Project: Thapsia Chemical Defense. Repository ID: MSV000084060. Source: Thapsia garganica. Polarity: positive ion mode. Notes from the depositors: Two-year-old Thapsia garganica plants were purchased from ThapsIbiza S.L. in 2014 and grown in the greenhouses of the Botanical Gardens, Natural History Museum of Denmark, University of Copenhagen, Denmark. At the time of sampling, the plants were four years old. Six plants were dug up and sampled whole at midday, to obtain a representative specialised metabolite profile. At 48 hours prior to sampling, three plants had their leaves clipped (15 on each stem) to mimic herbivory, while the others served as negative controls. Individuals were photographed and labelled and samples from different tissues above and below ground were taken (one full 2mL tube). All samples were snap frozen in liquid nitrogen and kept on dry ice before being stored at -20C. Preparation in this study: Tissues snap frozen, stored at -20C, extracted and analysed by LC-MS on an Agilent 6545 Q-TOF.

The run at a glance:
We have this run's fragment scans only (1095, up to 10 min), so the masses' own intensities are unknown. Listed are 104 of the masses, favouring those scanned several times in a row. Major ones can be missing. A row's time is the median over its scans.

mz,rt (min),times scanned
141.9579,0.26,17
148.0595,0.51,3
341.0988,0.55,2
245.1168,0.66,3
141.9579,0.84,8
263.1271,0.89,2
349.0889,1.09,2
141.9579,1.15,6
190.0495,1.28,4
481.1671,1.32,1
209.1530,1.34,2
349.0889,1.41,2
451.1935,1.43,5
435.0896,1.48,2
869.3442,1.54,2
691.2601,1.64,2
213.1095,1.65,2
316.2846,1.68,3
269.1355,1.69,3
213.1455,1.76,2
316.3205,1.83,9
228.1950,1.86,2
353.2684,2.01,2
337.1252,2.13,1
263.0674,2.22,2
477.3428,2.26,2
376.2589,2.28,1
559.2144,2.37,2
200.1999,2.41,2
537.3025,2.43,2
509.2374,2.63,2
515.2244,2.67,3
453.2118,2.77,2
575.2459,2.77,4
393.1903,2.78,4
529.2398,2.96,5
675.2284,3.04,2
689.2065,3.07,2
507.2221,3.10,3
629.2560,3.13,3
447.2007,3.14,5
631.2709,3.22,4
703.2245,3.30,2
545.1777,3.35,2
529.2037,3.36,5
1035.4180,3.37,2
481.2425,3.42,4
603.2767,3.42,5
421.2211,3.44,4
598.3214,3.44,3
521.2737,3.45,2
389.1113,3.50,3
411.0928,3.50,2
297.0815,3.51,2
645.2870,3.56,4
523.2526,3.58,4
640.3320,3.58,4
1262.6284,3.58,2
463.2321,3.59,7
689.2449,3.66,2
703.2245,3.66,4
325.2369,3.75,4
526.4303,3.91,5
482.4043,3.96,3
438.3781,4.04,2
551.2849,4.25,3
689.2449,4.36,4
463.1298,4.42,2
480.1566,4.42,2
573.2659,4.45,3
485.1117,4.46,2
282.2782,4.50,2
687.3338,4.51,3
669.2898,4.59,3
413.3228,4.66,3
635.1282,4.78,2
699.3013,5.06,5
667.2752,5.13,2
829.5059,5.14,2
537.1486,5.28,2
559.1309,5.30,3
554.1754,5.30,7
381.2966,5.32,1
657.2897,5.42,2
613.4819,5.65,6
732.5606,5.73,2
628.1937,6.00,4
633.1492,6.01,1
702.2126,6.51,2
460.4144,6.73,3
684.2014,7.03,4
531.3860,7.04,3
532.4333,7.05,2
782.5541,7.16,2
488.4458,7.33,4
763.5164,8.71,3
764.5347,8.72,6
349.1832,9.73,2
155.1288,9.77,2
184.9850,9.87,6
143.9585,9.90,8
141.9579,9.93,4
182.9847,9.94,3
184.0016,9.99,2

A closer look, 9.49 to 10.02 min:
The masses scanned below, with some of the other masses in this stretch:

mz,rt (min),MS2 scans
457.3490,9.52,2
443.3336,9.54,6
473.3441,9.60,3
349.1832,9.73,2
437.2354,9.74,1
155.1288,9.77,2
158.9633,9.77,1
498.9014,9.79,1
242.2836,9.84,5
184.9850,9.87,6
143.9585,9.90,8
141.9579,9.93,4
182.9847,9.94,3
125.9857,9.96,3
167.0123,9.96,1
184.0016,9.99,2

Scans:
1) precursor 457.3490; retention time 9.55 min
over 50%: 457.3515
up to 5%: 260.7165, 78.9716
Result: Tentative composition C24H50NaO6+. A better scan would help confirm this.

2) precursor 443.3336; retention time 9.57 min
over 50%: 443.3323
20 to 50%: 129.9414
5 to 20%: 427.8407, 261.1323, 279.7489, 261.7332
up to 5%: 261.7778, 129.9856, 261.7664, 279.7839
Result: Tentative composition C23H48NaO6+. A better scan would help confirm this.

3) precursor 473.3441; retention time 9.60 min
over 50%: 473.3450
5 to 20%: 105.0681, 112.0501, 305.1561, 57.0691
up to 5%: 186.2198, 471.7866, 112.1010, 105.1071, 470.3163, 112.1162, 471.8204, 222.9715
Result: [M+Na]+ of C24H50O7; a weak lead is Hexaethylene glycol monododecyl ether, CCCCCCCCCCCCOCCOCCOCCOCCOCCOCCO or something close to it. (p = 0.64). Likely class: Organooxygen compounds. A better scan would help confirm this.
Assigned peaks:
- 57.0691: C4H9+
- 305.1561: C12H26NaO7+
- 473.3450: precursor

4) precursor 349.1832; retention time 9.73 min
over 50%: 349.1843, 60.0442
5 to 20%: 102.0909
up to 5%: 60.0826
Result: By mass alone: 60.0442 C2H6NO+.

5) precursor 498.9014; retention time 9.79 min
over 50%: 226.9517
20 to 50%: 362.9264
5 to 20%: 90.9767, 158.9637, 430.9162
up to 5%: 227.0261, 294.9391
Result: Reads as salt cluster ion. (p = 0.80)

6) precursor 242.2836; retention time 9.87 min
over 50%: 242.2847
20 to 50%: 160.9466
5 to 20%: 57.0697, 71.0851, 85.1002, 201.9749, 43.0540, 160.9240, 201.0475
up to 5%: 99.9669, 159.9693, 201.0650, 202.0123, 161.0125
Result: Composition C16H36N+; not identified further. (p = 0.99). Likely class: Organonitrogen compounds.
Assigned peaks:
- 43.0540: C3H7+
- 57.0697: C4H9+
- 71.0851: C5H11+
- 85.1002: C6H13+
- 242.2847: precursor

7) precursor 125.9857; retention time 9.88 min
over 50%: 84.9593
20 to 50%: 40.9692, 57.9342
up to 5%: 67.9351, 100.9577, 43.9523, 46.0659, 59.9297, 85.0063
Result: Reads as inorganic or metal-containing ion. A better scan would help confirm this. (p = 0.65)

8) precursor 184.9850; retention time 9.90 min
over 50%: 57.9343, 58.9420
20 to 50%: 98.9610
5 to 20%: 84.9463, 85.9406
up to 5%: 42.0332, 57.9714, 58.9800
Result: Reads as inorganic or metal-containing ion. (p = 0.80)

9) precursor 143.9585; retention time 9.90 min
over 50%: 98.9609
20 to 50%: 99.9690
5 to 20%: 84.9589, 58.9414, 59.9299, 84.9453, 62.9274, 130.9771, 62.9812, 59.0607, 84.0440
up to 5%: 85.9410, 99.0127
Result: Reads as inorganic or metal-containing ion. (p = 0.80)

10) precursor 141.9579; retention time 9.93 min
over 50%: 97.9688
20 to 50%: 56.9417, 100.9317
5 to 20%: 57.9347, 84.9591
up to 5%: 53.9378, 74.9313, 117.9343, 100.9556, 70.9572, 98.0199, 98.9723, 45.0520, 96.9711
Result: Reads as inorganic or metal-containing ion. (p = 0.80)

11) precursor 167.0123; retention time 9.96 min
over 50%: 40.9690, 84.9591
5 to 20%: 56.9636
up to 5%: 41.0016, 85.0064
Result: Reads as inorganic or metal-containing ion. (p = 0.80)

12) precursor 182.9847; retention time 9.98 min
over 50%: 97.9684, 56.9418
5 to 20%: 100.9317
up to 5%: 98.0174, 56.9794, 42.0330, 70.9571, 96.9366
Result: Probably not a sample metabolite as such: iron adduct ion, FeC5H7N2O2+. (p = 0.81)

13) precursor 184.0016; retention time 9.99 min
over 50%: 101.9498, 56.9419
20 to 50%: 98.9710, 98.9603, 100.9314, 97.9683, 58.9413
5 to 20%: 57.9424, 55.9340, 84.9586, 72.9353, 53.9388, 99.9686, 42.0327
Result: Reads as inorganic or metal-containing ion. (p = 0.80)

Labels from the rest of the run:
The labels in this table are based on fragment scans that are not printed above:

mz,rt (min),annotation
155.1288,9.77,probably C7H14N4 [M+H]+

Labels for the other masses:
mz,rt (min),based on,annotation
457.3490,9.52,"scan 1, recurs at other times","tentatively C24H50NaO6+ (perhaps background, or a peak's tail)"
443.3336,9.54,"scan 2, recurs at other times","tentatively C23H48NaO6+ (perhaps background, or a peak's tail)"
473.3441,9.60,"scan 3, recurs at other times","tentatively Hexaethylene glycol monododecyl ether or an isomer, C24H50O7 [M+Na]+, usually a lab contaminant (perhaps background, or a peak's tail)"
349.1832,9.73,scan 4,unlabelled
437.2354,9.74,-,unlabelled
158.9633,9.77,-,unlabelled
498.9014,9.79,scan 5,probably a salt cluster ion
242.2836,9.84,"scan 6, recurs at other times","C16H36N+ (perhaps background, or a peak's tail)"
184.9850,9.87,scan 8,probably an inorganic or metal-containing ion
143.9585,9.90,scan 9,probably an inorganic or metal-containing ion
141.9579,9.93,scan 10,probably an inorganic or metal-containing ion
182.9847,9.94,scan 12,probably an iron adduct ion
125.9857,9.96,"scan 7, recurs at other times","probably an inorganic or metal-containing ion (perhaps background, or a peak's tail)"
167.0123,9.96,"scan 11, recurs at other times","probably an inorganic or metal-containing ion (perhaps background, or a peak's tail)"
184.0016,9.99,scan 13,probably an inorganic or metal-containing ion